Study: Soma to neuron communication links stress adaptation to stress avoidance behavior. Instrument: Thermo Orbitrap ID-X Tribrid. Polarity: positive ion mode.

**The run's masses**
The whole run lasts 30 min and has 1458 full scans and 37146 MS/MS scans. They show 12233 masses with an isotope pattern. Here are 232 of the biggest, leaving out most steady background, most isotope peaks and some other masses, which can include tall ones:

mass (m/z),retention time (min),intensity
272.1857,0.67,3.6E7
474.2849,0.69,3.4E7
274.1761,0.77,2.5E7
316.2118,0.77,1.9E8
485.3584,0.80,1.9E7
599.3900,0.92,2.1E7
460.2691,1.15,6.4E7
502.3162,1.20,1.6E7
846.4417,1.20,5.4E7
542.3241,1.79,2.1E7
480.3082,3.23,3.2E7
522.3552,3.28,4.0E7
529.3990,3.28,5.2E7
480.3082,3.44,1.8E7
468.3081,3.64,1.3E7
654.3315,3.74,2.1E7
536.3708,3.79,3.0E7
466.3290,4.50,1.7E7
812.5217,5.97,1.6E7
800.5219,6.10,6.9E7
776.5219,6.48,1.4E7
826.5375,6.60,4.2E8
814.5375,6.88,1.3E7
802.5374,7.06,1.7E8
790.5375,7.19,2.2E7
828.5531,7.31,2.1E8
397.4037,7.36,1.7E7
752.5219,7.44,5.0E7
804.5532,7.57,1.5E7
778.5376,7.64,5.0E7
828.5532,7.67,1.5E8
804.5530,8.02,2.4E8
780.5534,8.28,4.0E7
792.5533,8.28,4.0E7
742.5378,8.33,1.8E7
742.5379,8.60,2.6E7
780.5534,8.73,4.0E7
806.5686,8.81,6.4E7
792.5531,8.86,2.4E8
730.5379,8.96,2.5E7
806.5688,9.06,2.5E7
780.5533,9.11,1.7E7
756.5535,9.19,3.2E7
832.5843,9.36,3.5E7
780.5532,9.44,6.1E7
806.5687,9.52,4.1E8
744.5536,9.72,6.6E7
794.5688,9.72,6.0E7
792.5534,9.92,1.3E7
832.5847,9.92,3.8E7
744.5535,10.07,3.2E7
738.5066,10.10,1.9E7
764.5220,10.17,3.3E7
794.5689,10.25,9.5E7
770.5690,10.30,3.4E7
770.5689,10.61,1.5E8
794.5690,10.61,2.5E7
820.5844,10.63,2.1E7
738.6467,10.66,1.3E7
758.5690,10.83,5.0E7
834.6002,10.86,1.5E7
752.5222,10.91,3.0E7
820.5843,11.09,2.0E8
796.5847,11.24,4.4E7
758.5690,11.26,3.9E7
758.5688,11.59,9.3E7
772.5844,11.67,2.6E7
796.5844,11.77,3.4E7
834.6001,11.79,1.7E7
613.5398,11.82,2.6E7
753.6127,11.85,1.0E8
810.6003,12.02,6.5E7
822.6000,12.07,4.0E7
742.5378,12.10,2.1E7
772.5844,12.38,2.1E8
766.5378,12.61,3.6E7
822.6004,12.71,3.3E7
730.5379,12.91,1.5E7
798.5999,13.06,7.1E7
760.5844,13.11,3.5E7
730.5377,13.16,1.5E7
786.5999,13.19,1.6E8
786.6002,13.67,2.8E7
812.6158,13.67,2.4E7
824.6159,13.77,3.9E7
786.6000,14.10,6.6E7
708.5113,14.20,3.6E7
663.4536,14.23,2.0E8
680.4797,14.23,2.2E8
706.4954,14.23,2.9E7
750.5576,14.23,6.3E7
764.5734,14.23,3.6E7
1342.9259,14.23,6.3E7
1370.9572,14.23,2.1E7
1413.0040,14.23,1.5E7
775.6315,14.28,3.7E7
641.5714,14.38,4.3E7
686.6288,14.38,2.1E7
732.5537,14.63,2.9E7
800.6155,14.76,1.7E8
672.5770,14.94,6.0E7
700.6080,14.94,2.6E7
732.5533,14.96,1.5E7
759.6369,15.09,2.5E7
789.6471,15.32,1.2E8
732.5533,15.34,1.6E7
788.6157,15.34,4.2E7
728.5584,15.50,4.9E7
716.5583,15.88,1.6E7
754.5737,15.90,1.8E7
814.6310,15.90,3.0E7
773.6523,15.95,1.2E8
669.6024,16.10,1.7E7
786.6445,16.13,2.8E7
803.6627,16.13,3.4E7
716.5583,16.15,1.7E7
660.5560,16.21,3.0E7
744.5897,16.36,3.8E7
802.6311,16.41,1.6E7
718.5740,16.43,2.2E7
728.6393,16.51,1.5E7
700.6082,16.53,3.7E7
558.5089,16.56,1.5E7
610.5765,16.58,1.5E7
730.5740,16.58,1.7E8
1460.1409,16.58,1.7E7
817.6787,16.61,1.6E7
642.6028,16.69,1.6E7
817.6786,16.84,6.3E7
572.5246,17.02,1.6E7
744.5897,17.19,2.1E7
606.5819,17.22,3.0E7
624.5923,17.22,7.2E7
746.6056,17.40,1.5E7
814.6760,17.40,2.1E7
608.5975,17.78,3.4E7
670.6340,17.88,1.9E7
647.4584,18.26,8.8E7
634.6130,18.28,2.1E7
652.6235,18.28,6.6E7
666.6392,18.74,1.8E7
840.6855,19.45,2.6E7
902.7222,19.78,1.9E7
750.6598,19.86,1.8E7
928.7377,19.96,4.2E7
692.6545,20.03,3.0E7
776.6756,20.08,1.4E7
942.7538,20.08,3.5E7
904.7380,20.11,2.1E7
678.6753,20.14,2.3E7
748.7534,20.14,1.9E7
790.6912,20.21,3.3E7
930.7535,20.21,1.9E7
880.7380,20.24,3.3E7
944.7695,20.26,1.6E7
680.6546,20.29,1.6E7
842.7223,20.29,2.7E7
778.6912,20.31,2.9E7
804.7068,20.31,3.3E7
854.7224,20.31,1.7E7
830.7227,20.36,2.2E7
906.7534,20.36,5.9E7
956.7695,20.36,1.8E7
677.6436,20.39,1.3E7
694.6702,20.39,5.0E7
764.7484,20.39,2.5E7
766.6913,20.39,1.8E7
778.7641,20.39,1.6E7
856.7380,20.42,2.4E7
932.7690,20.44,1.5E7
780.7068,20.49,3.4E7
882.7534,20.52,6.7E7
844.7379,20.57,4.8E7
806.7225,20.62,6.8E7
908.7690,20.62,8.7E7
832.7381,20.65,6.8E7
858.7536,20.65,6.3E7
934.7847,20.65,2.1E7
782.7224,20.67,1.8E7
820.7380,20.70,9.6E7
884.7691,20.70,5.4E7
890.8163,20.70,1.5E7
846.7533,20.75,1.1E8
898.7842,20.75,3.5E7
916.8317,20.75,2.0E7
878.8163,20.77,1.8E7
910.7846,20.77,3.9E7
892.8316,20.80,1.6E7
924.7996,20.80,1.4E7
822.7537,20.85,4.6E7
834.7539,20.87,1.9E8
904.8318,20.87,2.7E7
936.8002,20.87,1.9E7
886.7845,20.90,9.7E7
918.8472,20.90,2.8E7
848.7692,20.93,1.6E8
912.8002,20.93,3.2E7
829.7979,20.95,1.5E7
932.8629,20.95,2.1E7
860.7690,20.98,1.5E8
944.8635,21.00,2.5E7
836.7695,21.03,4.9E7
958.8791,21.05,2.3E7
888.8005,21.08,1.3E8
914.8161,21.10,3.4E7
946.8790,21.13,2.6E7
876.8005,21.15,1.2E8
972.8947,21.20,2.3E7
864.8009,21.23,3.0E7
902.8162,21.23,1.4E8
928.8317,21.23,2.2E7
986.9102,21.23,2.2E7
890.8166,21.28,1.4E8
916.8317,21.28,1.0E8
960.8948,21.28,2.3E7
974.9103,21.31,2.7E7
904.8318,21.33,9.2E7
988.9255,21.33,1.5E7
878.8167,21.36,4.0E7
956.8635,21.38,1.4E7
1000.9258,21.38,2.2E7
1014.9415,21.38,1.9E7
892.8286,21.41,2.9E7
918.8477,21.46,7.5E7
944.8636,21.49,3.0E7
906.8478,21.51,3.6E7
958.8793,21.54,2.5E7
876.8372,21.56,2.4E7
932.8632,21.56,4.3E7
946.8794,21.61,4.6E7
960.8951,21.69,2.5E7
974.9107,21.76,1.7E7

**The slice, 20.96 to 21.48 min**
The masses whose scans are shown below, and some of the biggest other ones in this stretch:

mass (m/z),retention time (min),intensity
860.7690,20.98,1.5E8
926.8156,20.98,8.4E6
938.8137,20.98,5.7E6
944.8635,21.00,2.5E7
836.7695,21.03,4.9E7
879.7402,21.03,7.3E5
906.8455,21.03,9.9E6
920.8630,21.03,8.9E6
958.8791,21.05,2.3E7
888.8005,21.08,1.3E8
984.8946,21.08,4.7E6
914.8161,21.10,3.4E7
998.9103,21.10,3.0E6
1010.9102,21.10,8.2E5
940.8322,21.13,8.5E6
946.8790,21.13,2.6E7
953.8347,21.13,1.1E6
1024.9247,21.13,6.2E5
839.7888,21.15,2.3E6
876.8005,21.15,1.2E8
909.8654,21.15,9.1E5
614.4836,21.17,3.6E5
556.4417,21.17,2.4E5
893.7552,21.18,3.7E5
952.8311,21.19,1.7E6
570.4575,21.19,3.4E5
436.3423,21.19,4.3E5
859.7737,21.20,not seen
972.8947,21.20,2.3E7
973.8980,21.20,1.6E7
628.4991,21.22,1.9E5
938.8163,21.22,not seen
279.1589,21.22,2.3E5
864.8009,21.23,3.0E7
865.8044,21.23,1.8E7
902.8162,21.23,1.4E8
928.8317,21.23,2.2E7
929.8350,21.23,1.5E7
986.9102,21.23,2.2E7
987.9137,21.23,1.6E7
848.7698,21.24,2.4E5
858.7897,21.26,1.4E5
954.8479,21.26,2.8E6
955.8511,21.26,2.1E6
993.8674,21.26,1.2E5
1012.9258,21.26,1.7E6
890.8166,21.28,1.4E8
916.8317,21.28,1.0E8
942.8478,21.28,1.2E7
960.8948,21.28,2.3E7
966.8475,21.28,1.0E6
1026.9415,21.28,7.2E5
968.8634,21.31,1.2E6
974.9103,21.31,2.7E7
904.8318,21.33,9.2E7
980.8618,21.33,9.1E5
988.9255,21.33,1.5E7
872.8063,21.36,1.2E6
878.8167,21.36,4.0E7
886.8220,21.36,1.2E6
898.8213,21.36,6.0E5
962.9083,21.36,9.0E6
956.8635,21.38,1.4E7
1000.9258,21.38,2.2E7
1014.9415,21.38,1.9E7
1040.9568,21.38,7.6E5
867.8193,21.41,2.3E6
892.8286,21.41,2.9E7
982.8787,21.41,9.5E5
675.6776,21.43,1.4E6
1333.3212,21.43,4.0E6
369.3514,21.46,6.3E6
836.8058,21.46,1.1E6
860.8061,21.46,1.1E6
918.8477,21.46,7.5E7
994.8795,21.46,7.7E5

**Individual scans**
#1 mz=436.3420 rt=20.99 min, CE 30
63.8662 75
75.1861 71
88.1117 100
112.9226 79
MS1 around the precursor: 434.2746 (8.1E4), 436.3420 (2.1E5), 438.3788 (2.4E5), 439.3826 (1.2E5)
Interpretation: Composition C26H46NO4+; not identified further. This scan alone may not settle the call. Some main peaks are unassigned, so the spectrum may be mixed.

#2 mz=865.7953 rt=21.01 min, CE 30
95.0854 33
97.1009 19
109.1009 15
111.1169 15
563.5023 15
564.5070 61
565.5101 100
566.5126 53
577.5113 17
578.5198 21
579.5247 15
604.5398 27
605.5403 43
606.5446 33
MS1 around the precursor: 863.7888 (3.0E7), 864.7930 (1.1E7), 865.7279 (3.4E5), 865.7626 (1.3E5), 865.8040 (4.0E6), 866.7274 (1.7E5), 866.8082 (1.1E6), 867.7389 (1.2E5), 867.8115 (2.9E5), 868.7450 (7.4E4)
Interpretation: Composition C53H105N2O6+; not identified further. This ion alone may not settle the call.

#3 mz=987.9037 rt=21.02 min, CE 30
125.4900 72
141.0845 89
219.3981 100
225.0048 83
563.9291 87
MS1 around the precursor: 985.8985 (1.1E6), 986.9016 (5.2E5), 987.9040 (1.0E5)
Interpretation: Ion formula probably C62H119N2O6+. This ion alone may not settle the call. Some main peaks are unassigned, so the spectrum may be mixed.

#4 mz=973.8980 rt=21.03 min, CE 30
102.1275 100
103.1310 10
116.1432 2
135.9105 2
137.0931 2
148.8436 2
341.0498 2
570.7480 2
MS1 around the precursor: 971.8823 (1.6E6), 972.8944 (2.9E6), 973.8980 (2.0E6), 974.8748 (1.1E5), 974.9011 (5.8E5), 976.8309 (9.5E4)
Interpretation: Ion formula probably C62H118NO6+. The selected precursor is its M+1 isotope peak. Estimated probability 0.70.

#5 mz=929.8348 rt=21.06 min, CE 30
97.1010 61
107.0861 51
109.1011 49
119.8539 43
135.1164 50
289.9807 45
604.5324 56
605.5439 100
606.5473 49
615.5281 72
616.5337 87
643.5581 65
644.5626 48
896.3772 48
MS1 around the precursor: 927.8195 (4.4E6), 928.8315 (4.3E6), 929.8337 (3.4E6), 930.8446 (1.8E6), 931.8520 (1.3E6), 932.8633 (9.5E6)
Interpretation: Composition C59H110NO6+; not identified further. The selected precursor is its M+1 isotope peak.

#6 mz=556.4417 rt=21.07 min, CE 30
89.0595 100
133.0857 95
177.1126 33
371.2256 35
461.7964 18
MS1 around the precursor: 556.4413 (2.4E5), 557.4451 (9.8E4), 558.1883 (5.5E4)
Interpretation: Likely Octaethylene glycol monododecyl ether, CCCCCCCCCCCCOCCOCCOCCOCCOCCOCCOCCOCCO or a close isomer (C28H58O9, [M+NH4]+). Estimated probability 0.75.
Assigned peaks:
  89.0595 = C4H9O2+
  133.0857 = C6H13O3+
  177.1126 = C8H17O4+

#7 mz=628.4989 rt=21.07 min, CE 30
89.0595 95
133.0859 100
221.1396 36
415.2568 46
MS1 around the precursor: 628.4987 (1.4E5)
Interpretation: Ion formula probably C32H70NO10+. Estimated probability 0.72.
Assigned peaks:
  89.0595 = C4H9O2+
  133.0859 = C6H13O3+
  221.1396 = C13H19NO2+•

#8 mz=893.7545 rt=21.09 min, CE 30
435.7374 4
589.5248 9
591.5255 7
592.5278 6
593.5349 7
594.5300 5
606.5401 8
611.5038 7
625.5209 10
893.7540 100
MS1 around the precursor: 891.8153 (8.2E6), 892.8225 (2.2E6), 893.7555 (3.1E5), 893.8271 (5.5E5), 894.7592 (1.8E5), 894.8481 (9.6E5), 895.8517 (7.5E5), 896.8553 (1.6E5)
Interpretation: Composition C56H102NaO6+; not identified further. This scan alone may not settle the call. The spectrum may be mixed.

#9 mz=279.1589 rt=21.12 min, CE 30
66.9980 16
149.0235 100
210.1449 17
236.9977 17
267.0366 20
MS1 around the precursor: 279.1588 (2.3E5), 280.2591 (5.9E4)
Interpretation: C16H23O4+; most likely C16H22O4 as [M+H]+. No structure assigned. Estimated probability 0.74.
Assigned peaks:
  149.0235 = C8H5O3+
Candidates for C16H22O4 [M+H]+, with the chance of each:
  Diisobutyl phthalate, CC(C)COC(=O)c1ccccc1C(=O)OCC(C)C: 0.26
  Dibutyl phthalate, CCCCOC(=O)c1ccccc1C(=O)OCCCC: 0.04
  Octyl hydrogen phthalate, CCCCCCCCOC(=O)c1ccccc1C(=O)O: 0.03
  not listed: 0.67

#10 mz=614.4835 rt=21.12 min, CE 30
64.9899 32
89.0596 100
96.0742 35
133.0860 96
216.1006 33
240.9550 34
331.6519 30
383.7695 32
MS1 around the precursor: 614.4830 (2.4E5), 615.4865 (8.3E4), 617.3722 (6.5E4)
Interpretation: Ion formula probably C31H68NO10+. Estimated probability 0.62.
Assigned peaks:
  89.0596 = C4H9O2+
  133.0860 = C6H13O3+
  216.1006 = C13H14NO2+

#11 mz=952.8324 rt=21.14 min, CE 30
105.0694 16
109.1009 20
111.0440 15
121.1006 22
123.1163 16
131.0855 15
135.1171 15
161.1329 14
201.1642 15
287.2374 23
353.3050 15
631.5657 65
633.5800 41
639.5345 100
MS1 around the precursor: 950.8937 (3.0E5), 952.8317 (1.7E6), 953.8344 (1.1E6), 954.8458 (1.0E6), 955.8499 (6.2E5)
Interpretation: C61H110NO6+; most likely C61H106O6 as [M+NH4]+. No structure assigned. Estimated probability 1.00.
Assigned peaks:
  105.0694 = C8H9+
  109.1009 = C8H13+
  111.0440 = C6H7O2+
  121.1006 = C9H13+
  123.1163 = C9H15+
  131.0855 = C10H11+
  135.1171 = C10H15+
  161.1329 = C12H17+
  201.1642 = C15H21+
  353.3050 = C22H41O3+
  631.5657 = C41H75O4+
  633.5800 = C41H77O4+
  639.5345 = C42H71O4+

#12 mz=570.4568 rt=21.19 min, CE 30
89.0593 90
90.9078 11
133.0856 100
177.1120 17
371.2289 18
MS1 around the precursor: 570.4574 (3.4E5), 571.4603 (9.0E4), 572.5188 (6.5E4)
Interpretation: C29H64NO9+; most likely C29H60O9 as [M+NH4]+. No structure assigned. Estimated probability 0.95. Class: Organooxygen compounds.
Assigned peaks:
  89.0593 = C4H9O2+
  133.0856 = C6H13O3+
  177.1120 = C8H17O4+
Candidates for C29H60O9 [M+NH4]+, with the chance of each:
  CCCCCCCCCCCC(C)OCCOCCOCCOCCOCCOCCOCCOCCO: 0.26
  CCCCCCCCCCCCCOCCOCCOCCOCCOCCOCCOCCOCCO: 0.14
  CCCCCCCCCCC(CC)OCCOCCOCCOCCOCCOCCOCCOCCO (in silico): 0.04
  CCCCCCC(CCCCCC)OCCOCCOCCOCCOCCOCCOCCOCCO (in silico): 0.03
  not listed: 0.53

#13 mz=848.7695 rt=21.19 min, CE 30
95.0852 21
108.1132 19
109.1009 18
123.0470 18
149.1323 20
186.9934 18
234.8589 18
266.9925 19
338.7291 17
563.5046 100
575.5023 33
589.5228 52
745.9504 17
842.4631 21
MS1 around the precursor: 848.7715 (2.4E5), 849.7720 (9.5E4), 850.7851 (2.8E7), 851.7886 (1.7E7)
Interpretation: Level 3: TG 50:2 | C53H98O6 | [M+NH4]+. Sum composition; the individual chains are not resolved.
Assigned peaks:
  95.0852 = C7H11+
  109.1009 = C8H13+
  149.1323 = C11H17+
  575.5023 = C37H67O4+

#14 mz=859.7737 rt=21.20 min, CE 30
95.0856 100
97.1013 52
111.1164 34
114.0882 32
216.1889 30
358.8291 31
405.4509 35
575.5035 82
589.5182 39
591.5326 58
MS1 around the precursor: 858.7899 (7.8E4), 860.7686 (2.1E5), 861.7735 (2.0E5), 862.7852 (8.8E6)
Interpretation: Ion formula probably C55H103O6+. Estimated probability 0.89.
Assigned peaks:
  95.0856 = C7H11+
  97.1013 = C7H13+
  111.1164 = C8H15+
  575.5035 = C37H67O4+
  589.5182 = C38H69O4+
  591.5326 = C38H71O4+

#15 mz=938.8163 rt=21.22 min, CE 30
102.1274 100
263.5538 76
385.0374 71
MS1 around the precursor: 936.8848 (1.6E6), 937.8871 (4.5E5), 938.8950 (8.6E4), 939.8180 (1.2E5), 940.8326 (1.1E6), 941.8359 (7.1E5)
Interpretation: Composition C60H108NO6+; not identified further. This scan alone may not settle the call.

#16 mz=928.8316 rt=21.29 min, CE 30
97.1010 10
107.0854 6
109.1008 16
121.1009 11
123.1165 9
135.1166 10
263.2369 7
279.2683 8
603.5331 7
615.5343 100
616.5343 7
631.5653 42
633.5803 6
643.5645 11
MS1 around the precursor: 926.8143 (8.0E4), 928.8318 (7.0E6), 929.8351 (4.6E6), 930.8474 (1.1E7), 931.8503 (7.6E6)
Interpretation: Level 3: TG 56:4 | C59H106O6 | [M+NH4]+.
Assigned peaks:
  97.1010 = C7H13+
  107.0854 = C8H11+
  109.1008 = C8H13+
  121.1009 = C9H13+
  123.1165 = C9H15+
  135.1166 = C10H15+
  263.2369 = C18H31O+
  279.2683 = C19H35O+
  603.5331 = C39H71O4+
  615.5343 = C40H71O4+
  631.5653 = C41H75O4+
  633.5803 = C41H77O4+
  643.5645 = C42H75O4+

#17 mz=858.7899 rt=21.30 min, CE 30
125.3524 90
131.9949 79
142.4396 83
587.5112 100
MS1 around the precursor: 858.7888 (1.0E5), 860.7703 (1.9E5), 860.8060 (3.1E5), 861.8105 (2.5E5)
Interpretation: Ion formula probably C55H104NO5+. This ion alone may not settle the call. Some main peaks are unassigned, so the spectrum may be mixed.

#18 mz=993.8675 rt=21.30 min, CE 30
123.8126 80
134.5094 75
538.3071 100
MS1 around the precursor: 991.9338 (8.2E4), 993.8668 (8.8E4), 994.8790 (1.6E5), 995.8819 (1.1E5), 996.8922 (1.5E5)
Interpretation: Ion formula probably C64H114NO6+. The selected precursor is its M+1 isotope peak.

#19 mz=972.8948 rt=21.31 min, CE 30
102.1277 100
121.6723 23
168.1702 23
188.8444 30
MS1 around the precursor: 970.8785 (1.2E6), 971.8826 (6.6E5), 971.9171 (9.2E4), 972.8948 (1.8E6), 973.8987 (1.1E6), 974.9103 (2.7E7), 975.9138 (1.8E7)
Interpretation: Ion formula probably C62H118NO6+. Estimated probability 0.89.

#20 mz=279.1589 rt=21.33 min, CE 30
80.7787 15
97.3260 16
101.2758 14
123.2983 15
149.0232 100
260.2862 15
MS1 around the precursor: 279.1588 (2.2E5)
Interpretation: C16H23O4+; most likely C16H22O4 as [M+H]+. No structure assigned. This scan alone may not settle the call. Estimated probability 0.75.
Assigned peaks:
  149.0232 = C8H5O3+
Candidates for C16H22O4 [M+H]+, with the chance of each:
  Dibutyl phthalate, CCCCOC(=O)c1ccccc1C(=O)OCCCC: 0.23
  Diisobutyl phthalate, CC(C)COC(=O)c1ccccc1C(=O)OCC(C)C: 0.15
  MEHP, CCCCC(CC)COC(=O)c1ccccc1C(=O)O: 0.04
  Octyl hydrogen phthalate, CCCCCCCCOC(=O)c1ccccc1C(=O)O: 0.04
  not listed: 0.54

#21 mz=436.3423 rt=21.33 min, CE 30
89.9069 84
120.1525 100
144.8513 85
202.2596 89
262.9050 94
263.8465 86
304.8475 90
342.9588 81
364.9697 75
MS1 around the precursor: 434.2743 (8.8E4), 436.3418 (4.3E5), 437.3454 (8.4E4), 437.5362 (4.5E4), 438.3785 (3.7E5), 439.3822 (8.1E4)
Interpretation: Ion formula probably C26H46NO4+. This scan alone may not settle the call. Some main peaks are unassigned, so the spectrum may be mixed.

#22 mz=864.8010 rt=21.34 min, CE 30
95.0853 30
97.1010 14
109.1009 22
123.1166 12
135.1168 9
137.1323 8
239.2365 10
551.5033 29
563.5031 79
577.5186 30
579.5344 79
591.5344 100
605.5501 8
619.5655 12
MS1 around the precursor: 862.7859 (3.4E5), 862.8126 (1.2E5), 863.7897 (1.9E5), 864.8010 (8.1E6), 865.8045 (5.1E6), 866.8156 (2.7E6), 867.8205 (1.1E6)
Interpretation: triacylglycerol; TG 51:1; C54H102O6; [M+NH4]+.
Assigned peaks:
  95.0853 = C7H11+
  97.1010 = C7H13+
  109.1009 = C8H13+
  123.1166 = C9H15+
  135.1168 = C10H15+
  137.1323 = C10H17+
  239.2365 = C16H31O+
  551.5033 = C35H67O4+
  563.5031 = C36H67O4+
  577.5186 = C37H69O4+
  579.5344 = C37H71O4+
  591.5344 = C38H71O4+
  605.5501 = C39H73O4+
  619.5655 = C40H75O4+

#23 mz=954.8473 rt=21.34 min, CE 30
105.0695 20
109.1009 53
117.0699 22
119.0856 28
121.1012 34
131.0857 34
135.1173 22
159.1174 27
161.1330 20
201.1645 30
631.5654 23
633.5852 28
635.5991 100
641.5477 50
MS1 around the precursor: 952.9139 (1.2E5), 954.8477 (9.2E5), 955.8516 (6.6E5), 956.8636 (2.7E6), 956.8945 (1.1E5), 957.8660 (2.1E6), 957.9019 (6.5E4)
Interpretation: Composition C61H112NO6+; not identified further. Estimated probability 0.97.
Assigned peaks:
  105.0695 = C8H9+
  109.1009 = C8H13+
  117.0699 = C9H9+
  119.0856 = C9H11+
  121.1012 = C9H13+
  131.0857 = C10H11+
  135.1173 = C10H15+
  159.1174 = C12H15+
  161.1330 = C12H17+
  631.5654 = C41H75O4+
  635.5991 = C44H77NO+•
  641.5477 = C42H73O4+

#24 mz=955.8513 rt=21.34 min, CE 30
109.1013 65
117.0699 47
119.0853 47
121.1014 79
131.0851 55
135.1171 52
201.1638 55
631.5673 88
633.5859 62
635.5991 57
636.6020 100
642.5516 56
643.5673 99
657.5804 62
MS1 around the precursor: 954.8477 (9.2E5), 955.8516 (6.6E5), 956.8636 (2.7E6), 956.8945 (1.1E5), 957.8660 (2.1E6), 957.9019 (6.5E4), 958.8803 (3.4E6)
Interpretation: Composition C61H112NO6+; not identified further. Estimated probability 0.98. Class: Glycerolipids. The selected precursor is its M+1 isotope peak.

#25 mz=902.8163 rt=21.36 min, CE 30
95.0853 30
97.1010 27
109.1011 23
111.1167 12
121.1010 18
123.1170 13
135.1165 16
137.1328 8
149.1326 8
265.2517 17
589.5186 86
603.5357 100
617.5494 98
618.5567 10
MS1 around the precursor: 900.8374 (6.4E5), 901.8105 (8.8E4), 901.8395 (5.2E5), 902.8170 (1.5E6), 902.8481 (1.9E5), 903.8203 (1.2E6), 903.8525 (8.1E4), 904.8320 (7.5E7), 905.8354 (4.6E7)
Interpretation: Level 3: TG 54:3 | C57H104O6 | [M+NH4]+.
Assigned peaks:
  95.0853 = C7H11+
  97.1010 = C7H13+
  109.1011 = C8H13+
  111.1167 = C8H15+
  121.1010 = C9H13+
  123.1170 = C9H15+
  135.1165 = C10H15+
  137.1328 = C10H17+
  149.1326 = C11H17+
  265.2517 = C18H33O+
  589.5186 = C38H69O4+
  617.5494 = C40H73O4+

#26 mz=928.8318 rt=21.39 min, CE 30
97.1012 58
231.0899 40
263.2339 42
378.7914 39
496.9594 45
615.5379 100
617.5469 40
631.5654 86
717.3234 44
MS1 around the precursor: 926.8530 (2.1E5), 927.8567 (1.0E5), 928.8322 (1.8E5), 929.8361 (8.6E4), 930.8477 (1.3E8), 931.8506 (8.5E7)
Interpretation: Ion formula probably C59H110NO6+.

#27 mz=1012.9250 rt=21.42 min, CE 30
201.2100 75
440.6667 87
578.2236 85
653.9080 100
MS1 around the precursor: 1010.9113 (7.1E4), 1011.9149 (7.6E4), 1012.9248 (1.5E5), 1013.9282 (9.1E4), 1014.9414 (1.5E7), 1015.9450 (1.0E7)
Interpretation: Ion formula probably C65H122NO6+. This scan alone may not settle the call.

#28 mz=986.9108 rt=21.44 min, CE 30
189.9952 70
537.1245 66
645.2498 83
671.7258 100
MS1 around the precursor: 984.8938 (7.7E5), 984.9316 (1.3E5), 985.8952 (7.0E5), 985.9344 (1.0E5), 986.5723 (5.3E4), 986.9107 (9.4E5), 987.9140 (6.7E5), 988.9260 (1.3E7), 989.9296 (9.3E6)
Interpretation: Ion formula probably C63H120NO6+. Some main peaks are unassigned, so the spectrum may be mixed.

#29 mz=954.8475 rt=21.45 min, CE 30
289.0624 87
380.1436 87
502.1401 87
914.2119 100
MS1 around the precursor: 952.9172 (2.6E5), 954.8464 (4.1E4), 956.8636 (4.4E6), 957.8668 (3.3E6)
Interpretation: Ion formula probably C61H112NO6+. This scan alone may not settle the call.

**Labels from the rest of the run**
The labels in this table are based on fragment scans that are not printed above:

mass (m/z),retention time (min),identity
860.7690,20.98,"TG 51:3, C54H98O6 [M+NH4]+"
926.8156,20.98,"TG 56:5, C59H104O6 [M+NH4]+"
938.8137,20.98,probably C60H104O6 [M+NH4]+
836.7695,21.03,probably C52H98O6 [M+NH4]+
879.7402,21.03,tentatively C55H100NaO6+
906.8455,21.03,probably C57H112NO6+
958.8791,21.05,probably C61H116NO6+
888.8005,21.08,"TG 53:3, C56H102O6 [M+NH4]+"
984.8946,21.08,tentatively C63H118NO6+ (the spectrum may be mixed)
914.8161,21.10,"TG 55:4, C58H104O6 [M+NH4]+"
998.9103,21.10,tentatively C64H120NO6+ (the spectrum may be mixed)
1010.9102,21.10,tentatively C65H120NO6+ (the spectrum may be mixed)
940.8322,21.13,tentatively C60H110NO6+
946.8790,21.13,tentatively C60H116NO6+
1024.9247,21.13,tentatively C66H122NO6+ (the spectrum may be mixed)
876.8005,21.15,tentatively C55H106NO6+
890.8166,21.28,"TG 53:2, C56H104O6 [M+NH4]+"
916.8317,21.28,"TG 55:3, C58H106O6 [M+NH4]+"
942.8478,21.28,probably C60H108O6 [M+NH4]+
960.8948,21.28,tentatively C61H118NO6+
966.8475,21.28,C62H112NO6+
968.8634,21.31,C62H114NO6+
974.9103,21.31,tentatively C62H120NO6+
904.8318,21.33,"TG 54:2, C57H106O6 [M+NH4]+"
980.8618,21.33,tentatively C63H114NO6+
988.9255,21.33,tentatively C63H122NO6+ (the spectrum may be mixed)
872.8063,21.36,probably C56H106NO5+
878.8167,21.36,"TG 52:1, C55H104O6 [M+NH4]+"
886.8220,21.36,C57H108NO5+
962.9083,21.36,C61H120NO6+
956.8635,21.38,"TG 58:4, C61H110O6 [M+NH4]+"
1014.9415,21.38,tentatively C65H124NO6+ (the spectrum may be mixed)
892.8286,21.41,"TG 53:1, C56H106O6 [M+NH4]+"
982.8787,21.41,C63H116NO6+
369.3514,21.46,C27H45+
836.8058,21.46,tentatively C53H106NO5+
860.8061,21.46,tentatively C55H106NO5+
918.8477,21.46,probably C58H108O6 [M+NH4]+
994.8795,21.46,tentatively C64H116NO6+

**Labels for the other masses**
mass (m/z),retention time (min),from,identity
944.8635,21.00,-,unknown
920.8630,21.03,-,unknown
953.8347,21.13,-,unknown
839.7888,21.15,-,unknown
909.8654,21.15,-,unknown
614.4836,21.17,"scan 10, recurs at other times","tentatively C31H68NO10+ (perhaps background, or a peak's tail)"
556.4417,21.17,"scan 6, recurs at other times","likely Octaethylene glycol monododecyl ether or an isomer, C28H58O9 [M+NH4]+, usually a lab contaminant (perhaps background, or a peak's tail)"
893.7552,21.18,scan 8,probably C56H102NaO6+ (the spectrum may be mixed)
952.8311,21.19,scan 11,probably C61H106O6 [M+NH4]+
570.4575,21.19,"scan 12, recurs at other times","probably C29H60O9 [M+NH4]+ (perhaps background, or a peak's tail)"
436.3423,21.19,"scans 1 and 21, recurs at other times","probably C26H46NO4+ (the spectrum may be mixed) (perhaps background, or a peak's tail)"
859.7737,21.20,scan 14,"tentatively C55H103O6+ (not in the survey scan, so doubtful)"
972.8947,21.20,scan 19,tentatively C62H118NO6+
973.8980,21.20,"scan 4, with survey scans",probably an isotope peak of 972.8947
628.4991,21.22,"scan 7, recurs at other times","tentatively C32H70NO10+ (perhaps background, or a peak's tail)"
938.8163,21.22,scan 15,"probably C60H108NO6+ (not in the survey scan, so doubtful)"
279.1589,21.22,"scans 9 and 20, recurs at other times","probably C16H22O4 [M+H]+ (perhaps background, or a peak's tail)"
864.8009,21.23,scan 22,"TG 51:1, C54H102O6 [M+NH4]+"
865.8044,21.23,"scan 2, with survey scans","probably an isotope peak of 864.8009, and not the ion that its scan alone suggests"
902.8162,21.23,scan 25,"TG 54:3, C57H104O6 [M+NH4]+"
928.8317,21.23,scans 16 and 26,"TG 56:4, C59H106O6 [M+NH4]+"
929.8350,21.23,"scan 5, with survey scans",probably an isotope peak of 928.8317
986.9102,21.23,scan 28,tentatively C63H120NO6+ (the spectrum may be mixed)
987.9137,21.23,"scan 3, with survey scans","probably an isotope peak of 986.9102, and not the ion that its scan alone suggests"
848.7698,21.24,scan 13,"TG 50:2, C53H98O6 [M+NH4]+"
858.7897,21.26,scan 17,tentatively C55H104NO5+ (the spectrum may be mixed)
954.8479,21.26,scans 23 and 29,C61H112NO6+
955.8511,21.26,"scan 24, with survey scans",probably an isotope peak of 954.8479
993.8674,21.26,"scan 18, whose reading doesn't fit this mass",unknown
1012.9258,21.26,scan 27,tentatively C65H122NO6+
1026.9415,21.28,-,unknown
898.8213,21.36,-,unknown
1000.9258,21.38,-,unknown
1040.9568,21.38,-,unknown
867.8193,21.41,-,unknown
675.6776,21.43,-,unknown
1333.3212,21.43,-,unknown